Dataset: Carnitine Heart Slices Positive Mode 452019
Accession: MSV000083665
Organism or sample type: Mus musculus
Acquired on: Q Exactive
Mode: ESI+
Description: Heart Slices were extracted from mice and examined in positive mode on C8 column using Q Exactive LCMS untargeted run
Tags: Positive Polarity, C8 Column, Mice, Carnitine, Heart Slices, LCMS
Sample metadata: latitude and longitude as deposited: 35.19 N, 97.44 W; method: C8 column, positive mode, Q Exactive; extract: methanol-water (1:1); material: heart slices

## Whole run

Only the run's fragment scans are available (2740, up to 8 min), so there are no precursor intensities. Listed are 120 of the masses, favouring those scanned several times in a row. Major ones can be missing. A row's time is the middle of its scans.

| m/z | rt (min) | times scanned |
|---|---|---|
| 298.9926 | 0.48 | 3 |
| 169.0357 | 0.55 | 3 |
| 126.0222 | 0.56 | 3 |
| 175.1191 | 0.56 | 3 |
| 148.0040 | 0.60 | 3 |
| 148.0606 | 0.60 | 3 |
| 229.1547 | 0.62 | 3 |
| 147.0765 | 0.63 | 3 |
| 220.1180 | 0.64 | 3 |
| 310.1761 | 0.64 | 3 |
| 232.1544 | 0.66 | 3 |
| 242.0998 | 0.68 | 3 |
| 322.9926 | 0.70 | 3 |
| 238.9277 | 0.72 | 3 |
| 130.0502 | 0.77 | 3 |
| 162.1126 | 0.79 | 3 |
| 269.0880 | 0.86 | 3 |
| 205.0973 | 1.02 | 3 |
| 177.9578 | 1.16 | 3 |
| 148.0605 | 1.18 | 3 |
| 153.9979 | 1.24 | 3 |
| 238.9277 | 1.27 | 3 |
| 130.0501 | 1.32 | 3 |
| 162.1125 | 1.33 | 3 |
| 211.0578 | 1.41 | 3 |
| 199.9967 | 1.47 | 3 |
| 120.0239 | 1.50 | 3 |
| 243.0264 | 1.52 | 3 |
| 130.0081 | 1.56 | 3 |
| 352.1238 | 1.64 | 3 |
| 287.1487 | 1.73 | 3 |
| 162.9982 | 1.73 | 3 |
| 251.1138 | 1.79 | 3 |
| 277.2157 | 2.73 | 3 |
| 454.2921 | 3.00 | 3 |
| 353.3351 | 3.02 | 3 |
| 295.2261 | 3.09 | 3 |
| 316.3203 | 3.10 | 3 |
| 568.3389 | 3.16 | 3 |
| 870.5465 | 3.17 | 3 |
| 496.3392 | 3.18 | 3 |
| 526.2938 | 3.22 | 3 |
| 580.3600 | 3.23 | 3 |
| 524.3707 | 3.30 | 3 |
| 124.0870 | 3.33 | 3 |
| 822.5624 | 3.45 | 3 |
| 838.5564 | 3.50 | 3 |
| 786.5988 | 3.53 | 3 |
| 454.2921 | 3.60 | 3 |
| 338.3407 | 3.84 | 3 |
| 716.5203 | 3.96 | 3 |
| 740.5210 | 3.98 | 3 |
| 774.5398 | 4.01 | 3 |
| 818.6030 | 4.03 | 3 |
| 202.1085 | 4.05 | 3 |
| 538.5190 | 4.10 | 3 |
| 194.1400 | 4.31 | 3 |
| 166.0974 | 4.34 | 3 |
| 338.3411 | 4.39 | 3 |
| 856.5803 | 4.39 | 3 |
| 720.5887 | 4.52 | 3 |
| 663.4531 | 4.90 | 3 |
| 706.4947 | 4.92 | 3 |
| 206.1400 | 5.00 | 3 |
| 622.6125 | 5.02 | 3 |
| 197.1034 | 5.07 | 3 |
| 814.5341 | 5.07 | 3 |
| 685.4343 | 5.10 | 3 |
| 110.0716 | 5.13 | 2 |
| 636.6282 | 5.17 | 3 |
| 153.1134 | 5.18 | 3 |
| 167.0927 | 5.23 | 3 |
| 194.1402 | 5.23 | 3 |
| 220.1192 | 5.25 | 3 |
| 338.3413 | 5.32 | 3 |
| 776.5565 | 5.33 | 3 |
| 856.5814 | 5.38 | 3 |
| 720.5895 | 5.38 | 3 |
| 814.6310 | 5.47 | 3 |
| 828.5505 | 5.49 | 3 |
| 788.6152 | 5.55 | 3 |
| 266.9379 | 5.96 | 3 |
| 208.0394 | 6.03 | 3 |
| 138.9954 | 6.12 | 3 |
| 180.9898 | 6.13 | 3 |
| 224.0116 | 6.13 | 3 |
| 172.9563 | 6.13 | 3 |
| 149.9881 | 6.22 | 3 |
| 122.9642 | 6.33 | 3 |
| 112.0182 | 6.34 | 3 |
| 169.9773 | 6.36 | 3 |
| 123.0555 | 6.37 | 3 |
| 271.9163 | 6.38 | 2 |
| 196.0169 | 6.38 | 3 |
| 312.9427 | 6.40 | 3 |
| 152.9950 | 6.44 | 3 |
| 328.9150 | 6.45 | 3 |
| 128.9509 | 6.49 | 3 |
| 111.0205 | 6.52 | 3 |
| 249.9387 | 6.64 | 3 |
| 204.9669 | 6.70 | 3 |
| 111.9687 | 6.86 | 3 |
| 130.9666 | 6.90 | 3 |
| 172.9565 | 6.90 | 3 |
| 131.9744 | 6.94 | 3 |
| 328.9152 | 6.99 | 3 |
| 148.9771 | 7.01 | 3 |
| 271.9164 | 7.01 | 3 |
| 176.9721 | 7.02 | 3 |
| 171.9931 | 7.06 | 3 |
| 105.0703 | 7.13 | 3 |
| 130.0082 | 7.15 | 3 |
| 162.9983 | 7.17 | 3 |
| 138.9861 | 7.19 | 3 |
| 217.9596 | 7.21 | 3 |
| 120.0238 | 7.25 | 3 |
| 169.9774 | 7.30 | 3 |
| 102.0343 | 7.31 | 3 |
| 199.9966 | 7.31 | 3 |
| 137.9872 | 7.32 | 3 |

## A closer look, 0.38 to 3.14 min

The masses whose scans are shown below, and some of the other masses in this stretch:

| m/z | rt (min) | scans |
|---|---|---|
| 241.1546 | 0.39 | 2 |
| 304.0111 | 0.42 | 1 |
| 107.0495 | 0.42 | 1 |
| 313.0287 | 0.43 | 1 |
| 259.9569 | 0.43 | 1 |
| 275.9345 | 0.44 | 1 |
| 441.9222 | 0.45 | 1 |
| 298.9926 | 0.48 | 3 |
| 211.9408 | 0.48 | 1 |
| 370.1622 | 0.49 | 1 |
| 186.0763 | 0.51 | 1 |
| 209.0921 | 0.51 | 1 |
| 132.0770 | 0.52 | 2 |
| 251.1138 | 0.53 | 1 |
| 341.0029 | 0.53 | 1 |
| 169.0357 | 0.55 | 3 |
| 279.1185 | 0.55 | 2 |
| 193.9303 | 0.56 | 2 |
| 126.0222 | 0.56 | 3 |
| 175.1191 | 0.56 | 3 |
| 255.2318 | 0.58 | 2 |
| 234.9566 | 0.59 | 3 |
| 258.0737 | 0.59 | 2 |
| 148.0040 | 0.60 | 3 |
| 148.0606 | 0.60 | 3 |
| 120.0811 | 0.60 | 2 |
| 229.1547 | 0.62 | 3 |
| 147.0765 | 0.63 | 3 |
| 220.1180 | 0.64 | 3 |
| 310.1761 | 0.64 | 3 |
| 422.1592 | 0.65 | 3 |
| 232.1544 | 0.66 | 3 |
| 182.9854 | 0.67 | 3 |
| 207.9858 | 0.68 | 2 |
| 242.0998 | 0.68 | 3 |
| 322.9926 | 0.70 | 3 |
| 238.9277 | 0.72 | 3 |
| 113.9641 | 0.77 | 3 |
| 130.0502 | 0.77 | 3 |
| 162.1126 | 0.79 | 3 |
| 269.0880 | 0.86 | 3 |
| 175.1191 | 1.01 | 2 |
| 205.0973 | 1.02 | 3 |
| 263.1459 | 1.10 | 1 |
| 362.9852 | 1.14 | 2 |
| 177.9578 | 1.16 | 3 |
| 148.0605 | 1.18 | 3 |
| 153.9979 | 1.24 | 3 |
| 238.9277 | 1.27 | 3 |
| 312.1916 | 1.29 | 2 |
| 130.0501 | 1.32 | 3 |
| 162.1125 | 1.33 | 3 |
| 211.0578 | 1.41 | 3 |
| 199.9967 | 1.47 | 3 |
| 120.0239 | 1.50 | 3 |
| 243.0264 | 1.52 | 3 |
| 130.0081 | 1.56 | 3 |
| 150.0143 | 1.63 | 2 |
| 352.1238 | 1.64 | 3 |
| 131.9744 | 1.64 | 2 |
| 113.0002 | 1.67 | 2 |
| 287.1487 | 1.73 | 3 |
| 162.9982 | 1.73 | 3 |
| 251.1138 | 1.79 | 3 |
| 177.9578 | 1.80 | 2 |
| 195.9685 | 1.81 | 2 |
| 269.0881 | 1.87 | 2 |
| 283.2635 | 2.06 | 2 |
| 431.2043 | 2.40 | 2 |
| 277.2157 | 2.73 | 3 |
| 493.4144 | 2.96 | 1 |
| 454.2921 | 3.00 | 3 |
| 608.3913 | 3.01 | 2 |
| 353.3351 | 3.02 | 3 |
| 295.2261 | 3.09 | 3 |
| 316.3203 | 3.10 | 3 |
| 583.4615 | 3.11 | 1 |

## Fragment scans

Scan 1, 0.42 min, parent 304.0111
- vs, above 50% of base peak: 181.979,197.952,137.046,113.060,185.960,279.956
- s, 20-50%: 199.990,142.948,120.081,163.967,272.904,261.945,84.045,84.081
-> By mass alone: 120.081 C8H10N+, 84.081 C5H10N+, 84.045 C4H6NO+. Commonly read as 120.081 (phenylalanine immonium), 84.081 (lysine or pipecolate immonium), 84.045 (glutamate or glutamine fragment), though other structures fit. Formula: undetermined. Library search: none.

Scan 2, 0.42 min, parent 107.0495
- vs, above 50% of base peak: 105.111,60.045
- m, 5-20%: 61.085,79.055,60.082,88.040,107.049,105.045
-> Best ion formula, uncertain: C7H7O+. Possibly formed in the source. Some main peaks are unassigned, so the spectrum may be mixed.

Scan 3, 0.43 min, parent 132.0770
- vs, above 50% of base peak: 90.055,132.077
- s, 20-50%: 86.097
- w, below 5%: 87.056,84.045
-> [M+H]+ of C4H9N3O2, probably Creatine, CN(CC(=O)O)C(=N)N. Estimated probability 0.89.
Assigned peaks: 132.077: precursor; 90.055: C3H8NO2+ (loss of CH2N2); 87.056: C3H7N2O+ (loss of CH3NO)
Chance of each structure for C4H9N3O2 [M+H]+: Creatine, CN(CC(=O)O)C(=N)N (0.89); none of these (0.11)

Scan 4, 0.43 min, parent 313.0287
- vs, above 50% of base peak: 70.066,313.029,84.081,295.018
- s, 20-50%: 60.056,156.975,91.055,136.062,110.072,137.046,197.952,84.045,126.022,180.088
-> Precursor loses H2O to 295.018. By mass alone: 91.055 C7H7+, 84.081 C5H10N+, 84.045 C4H6NO+, 70.066 C4H8N+. Commonly read as 91.055 (benzyl or tropylium), 84.081 (lysine or pipecolate immonium), 84.045 (glutamate or glutamine fragment), though other structures fit. Formula: undetermined. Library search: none.

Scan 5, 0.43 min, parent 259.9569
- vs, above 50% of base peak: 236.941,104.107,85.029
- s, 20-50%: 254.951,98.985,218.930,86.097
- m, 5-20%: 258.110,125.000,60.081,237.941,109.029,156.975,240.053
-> Formula: undetermined. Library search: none.

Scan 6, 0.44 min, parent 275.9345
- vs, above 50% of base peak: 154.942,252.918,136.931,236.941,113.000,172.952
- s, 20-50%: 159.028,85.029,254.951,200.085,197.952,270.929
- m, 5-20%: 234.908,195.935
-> Formula: undetermined. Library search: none.

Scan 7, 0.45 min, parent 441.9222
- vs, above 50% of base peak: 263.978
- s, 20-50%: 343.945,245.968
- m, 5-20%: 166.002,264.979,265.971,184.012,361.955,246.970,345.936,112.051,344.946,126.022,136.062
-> Likely inorganic or metal-containing ion. Estimated probability 0.80.

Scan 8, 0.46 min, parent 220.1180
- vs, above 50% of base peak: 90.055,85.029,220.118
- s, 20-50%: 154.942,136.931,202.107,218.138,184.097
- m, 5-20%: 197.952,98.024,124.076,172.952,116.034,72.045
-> [M+H]+ of C9H17NO5, probably pantothenic acid, CC(C)(CO)C(O)C(=O)NCCC(=O)O. Estimated probability 0.84.
Assigned peaks: 220.118: precursor; 202.107: C9H16NO4+ (loss of H2O); 184.097: C9H14NO3+ (loss of 2 H2O); 124.076: C7H10NO+; 116.034: C4H6NO3+; 98.024: C4H4NO2+; 90.055: C3H8NO2+; 85.029: C4H5O2+; 72.045: C3H6NO+
Chance of each structure for C9H17NO5 [M+H]+: pantothenic acid, CC(C)(CO)C(O)C(=O)NCCC(=O)O (0.84); none of these (0.16)

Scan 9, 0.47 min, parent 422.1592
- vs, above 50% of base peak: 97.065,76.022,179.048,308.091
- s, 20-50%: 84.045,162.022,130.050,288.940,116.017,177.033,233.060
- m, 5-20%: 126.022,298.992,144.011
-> C16H28N3O8S+; most likely C16H27N3O8S as [M+H]+. No structure assigned. Estimated probability 0.83.
Assigned peaks: 308.091: C10H18N3O6S+; 233.060: C8H13N2O4S+; 179.048: C5H11N2O3S+; 177.033: C5H9N2O3S+; 162.022: C5H8NO3S+; 144.011: C5H6NO2S+; 130.050: C5H8NO3+; 126.022: C2H8NO3S+; 116.017: C4H6NOS+; 97.065: C6H9O+; 84.045: C4H6NO+; 76.022: C2H6NS+
Chance of each structure for C16H27N3O8S [M+H]+: CCC(O)C(CC=O)SCC(NC(=O)CCC(N)C(=O)O)C(=O)NCC(=O)O (in silico) (0.13); none of these (0.87)

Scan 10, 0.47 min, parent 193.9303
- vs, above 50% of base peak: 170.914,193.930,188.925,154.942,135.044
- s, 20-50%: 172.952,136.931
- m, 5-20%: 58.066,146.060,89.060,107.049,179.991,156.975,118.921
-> Probably not a sample metabolite as such: iron adduct ion, FeC3H5NO3Cl+. A better scan would help confirm this. Estimated probability 0.80.

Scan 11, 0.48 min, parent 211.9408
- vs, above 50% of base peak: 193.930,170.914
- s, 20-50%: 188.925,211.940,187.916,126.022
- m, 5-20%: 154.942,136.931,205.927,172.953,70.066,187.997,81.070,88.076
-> Precursor loses H2O to 193.930. Formula: undetermined. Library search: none.

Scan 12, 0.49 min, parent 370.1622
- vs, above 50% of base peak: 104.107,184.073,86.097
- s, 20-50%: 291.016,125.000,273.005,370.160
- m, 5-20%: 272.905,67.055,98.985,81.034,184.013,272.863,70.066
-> Tentatively the lipid LPC 6:1;O (C14H28NO8P, [M+H]+). Estimated probability 0.67.
Assigned peaks: 370.160: precursor; 184.073: C5H15NO4P+; 125.000: C2H6O4P+; 104.107: C5H14NO+; 98.985: H4O4P+; 86.097: C5H12N+; 81.034: C5H5O+; 70.066: C4H8N+; 67.055: C5H7+

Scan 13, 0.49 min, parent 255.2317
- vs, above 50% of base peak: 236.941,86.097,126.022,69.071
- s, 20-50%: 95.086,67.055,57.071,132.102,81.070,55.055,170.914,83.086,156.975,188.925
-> By mass alone: 95.086 C7H11+, 83.086 C6H11+, 81.070 C6H9+, 69.071 C5H9+, 67.055 C5H7+, 57.071 C4H9+, 55.055 C4H7+. Formula: undetermined. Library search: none.

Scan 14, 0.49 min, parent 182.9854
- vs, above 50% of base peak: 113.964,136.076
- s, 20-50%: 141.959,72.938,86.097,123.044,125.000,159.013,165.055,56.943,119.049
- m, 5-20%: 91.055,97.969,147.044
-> Likely inorganic or metal-containing ion. Estimated probability 0.80.

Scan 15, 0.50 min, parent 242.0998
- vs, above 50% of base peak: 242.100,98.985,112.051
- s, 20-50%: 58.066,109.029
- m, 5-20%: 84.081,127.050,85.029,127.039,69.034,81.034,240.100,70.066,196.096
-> Comes out with scan 8, and together they fit one molecule, C9H17NO5, as [M+H]+ there and [M+Na]+ here. That would make the ion C9H17NNaO5+.
Assigned peaks: 242.100: precursor; 127.039: C6H7O3+; 109.029: C6H5O2+; 85.029: C4H5O2+; 84.081: C5H10N+; 81.034: C5H5O+; 70.066: C4H8N+; 69.034: C4H5O+; 58.066: C3H8N+
Chance of each structure for C9H17NO5 [M+Na]+: pantothenic acid, CC(C)(CO)C(O)C(=O)NCCC(=O)O (0.11); none of these (0.89)

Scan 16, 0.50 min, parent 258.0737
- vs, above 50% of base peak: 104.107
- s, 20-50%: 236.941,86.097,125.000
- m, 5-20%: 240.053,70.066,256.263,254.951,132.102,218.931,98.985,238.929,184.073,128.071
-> Elutes with scan 8, and together they fit one molecule, C9H17NO5, as [M+H]+ there and [M+K]+ here. So this ion is probably C9H17KNO5+.
Assigned peaks: 132.102: C6H14NO2+; 128.071: C6H10NO2+; 125.000: C4H6KO2+; 104.107: C5H14NO+; 98.985: C2H4KO2+; 86.097: C5H12N+; 70.066: C4H8N+

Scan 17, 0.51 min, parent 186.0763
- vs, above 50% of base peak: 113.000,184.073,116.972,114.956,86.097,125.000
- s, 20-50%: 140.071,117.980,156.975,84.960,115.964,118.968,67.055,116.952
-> Precursor loses CH2O2 to 140.071. By mass alone: 67.055 C5H7+. Formula: undetermined. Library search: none.

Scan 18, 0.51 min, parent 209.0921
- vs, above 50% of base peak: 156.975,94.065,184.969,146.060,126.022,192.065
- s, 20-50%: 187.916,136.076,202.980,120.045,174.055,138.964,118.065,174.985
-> Composition C10H13N2O3+; not identified further. Estimated probability 0.91.
Assigned peaks: 192.065: C10H10NO3+ (loss of NH3); 174.055: C10H8NO2+ (loss of H2O + NH3); 146.060: C9H8NO+ (loss of CH5NO2); 136.076: C8H10NO+ (loss of C2H3NO2); 120.045: C7H6NO+ (loss of C3H7NO2); 118.065: C8H8N+ (loss of C2H5NO3); 94.065: C6H8N+

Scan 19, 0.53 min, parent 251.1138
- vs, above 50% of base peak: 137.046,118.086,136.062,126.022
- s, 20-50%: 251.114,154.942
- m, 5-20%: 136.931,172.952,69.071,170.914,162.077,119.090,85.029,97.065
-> Best ion formula, uncertain: C11H15N4O3+. Estimated probability 0.50.
Assigned peaks: 251.114: precursor; 137.046: C5H5N4O+; 118.086: C5H12NO2+; 97.065: C6H9O+; 85.029: C4H5O2+; 69.071: C5H9+
Chance of each structure for C11H14N4O3 [M+H]+: Aristeromycin M, CC1CC(n2cnc3c(=O)[nH]cnc32)C(O)C1O (0.10); O=c1[nH]cnc2c1ncn2C1CC(CO)C1CO (0.03); none of these (0.87)

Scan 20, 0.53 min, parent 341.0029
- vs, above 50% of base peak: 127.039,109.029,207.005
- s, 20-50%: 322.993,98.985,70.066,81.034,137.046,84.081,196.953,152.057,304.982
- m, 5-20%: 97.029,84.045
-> Precursor loses H2O to 322.993, 2 H2O to 304.982. By mass alone: 84.081 C5H10N+, 84.045 C4H6NO+, 81.034 C5H5O+, 70.066 C4H8N+. Commonly read as 84.081 (lysine or pipecolate immonium), 70.066 (proline immonium), though other structures fit. Formula: undetermined. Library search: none.

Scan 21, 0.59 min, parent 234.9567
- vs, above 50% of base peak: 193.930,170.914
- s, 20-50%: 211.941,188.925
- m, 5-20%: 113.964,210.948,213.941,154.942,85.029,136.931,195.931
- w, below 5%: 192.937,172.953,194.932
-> Likely inorganic or metal-containing ion. Estimated probability 0.80.

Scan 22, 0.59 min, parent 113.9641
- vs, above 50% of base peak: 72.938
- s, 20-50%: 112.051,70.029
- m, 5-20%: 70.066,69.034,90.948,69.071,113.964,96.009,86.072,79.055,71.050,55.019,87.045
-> Formula: undetermined. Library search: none.

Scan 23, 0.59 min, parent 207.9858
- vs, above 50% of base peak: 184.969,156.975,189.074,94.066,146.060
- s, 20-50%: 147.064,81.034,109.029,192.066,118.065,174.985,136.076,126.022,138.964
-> Likely inorganic or metal-containing ion. A better scan would help confirm this. Estimated probability 0.78.

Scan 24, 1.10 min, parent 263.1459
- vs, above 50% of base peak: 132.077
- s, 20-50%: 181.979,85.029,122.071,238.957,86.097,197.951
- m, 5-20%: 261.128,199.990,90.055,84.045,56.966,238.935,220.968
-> Best ion formula, uncertain: C8H19N6O4+. Another ion of the same compound would help confirm this. Estimated probability 0.58.
Assigned peaks: 132.077: C4H10N3O2+; 122.071: C6H8N3+; 90.055: C3H8NO2+; 86.097: C5H12N+; 85.029: C4H5O2+; 84.045: C4H6NO+

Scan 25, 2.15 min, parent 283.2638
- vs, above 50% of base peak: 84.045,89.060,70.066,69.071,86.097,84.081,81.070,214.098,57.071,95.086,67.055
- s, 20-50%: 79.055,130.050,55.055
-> By mass alone: 95.086 C7H11+, 89.060 C4H9O2+, 81.070 C6H9+, 79.055 C6H7+, 70.066 C4H8N+, 69.071 C5H9+, 67.055 C5H7+, 57.071 C4H9+, 55.055 C4H7+. Commonly read as 89.060 (polyethylene glycol unit), 70.066 (proline immonium), though other structures fit. Formula: undetermined. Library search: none.

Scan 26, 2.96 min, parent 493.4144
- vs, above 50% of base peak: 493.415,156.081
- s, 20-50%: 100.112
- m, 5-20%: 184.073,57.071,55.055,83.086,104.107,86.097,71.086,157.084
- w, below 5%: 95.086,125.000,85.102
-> C33H53N2O+; most likely C33H53N2O as [M]+. No structure assigned. Estimated probability 0.83.
Assigned peaks: 493.415: precursor; 156.081: C11H10N+; 104.107: C5H14NO+; 100.112: C6H14N+; 95.086: C7H11+; 86.097: C5H12N+; 85.102: C6H13+; 83.086: C6H11+; 71.086: C5H11+; 57.071: C4H9+; 55.055: C4H7+

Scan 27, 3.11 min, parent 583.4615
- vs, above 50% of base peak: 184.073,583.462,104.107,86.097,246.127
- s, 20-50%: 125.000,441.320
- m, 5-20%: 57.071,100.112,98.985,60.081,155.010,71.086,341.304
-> By mass alone: 104.107 C5H14NO+, 100.112 C6H14N+, 86.097 C5H12N+, 71.086 C5H11+, 60.081 C3H10N+, 57.071 C4H9+. Commonly read as 104.107 (choline), though other structures fit. Formula: undetermined. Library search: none.

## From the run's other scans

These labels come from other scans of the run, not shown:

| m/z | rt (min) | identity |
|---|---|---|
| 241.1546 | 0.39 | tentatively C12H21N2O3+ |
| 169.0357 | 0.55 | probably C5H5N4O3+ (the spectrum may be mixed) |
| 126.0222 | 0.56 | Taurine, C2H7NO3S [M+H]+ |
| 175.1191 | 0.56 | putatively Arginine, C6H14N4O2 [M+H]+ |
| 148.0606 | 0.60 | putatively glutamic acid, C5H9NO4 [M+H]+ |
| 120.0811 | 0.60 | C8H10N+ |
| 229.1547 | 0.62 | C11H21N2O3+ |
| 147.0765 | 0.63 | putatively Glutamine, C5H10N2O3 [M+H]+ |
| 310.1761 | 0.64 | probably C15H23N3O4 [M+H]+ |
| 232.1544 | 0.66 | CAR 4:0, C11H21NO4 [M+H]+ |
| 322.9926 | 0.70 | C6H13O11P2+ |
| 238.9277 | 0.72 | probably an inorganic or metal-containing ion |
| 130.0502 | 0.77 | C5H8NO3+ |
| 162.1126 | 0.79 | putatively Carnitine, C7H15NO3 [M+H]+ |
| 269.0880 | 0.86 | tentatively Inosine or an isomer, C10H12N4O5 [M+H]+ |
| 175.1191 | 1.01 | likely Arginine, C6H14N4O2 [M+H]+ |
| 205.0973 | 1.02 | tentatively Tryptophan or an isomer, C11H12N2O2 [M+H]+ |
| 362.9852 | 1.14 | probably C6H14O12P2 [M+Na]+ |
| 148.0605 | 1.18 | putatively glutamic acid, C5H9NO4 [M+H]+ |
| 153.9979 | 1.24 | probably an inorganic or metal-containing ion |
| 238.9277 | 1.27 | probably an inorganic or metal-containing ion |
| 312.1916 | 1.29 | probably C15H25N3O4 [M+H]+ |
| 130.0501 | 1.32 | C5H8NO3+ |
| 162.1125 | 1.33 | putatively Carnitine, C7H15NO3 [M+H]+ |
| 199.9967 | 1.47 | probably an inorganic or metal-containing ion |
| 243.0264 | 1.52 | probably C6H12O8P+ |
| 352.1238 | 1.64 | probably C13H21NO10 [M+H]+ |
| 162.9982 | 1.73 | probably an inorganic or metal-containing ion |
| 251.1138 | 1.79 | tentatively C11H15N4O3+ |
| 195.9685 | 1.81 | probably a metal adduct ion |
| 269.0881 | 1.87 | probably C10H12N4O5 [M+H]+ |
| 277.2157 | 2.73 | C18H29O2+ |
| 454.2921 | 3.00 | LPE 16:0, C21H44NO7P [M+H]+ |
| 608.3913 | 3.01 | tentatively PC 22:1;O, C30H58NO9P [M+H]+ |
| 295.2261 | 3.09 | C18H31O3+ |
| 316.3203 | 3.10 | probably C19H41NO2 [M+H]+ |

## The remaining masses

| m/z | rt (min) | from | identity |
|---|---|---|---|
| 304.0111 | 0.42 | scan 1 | no label |
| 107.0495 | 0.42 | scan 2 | tentatively C7H7O+ (the spectrum may be mixed) |
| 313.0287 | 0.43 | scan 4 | no label |
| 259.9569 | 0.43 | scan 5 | no label |
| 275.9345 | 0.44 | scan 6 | no label |
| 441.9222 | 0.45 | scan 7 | probably an inorganic or metal-containing ion |
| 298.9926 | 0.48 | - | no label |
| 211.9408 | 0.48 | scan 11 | no label |
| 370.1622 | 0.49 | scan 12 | tentatively LPC 6:1;O, C14H28NO8P [M+H]+ |
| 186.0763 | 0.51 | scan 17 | no label |
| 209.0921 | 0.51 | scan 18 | C10H13N2O3+ |
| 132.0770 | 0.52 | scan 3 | likely Creatine, C4H9N3O2 [M+H]+ |
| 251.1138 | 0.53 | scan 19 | tentatively C11H15N4O3+ |
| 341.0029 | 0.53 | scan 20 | no label |
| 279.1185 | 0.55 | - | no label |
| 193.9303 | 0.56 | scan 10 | probably an iron adduct ion |
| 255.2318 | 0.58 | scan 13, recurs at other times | no label (perhaps background, or a peak's tail) |
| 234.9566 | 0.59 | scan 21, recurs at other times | probably an inorganic or metal-containing ion (perhaps background, or a peak's tail) |
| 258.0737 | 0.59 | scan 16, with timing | probably [M+K]+ of the molecule that gives 220.1180 (likely pantothenic acid) |
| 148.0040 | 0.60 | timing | probably [M+Na]+ of the molecule that gives 126.0222 (Taurine) |
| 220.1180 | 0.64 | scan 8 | likely pantothenic acid, C9H17NO5 [M+H]+ |
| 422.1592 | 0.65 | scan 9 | probably C16H27N3O8S [M+H]+ |
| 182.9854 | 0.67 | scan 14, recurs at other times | probably an inorganic or metal-containing ion (perhaps background, or a peak's tail) |
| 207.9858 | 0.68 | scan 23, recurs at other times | probably an inorganic or metal-containing ion (perhaps background, or a peak's tail) |
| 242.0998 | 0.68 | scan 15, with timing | probably [M+Na]+ of the molecule that gives 220.1180 (likely pantothenic acid) |
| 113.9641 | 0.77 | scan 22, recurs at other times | no label (perhaps background, or a peak's tail) |
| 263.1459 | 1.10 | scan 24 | tentatively C8H19N6O4+ |
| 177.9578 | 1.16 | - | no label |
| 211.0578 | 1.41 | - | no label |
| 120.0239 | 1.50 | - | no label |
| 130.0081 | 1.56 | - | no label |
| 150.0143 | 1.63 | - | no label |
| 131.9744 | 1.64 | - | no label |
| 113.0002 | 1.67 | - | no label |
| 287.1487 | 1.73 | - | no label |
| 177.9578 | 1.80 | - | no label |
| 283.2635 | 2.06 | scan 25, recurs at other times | no label (perhaps background, or a peak's tail) |
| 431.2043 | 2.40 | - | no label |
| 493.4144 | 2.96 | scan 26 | probably C33H53N2O [M]+ |
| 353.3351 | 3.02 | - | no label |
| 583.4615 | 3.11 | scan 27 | no label |

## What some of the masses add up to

- At 0.56 min, 2 masses probably come from one molecule, Taurine (C2H7NO3S): 126.0222 [M+H]+ and 148.0040 [M+Na]+.
- At 0.64 min, 3 masses probably come from one molecule, likely pantothenic acid (C9H17NO5): 220.1180 [M+H]+, 242.0998 [M+Na]+ and 258.0737 [M+K]+.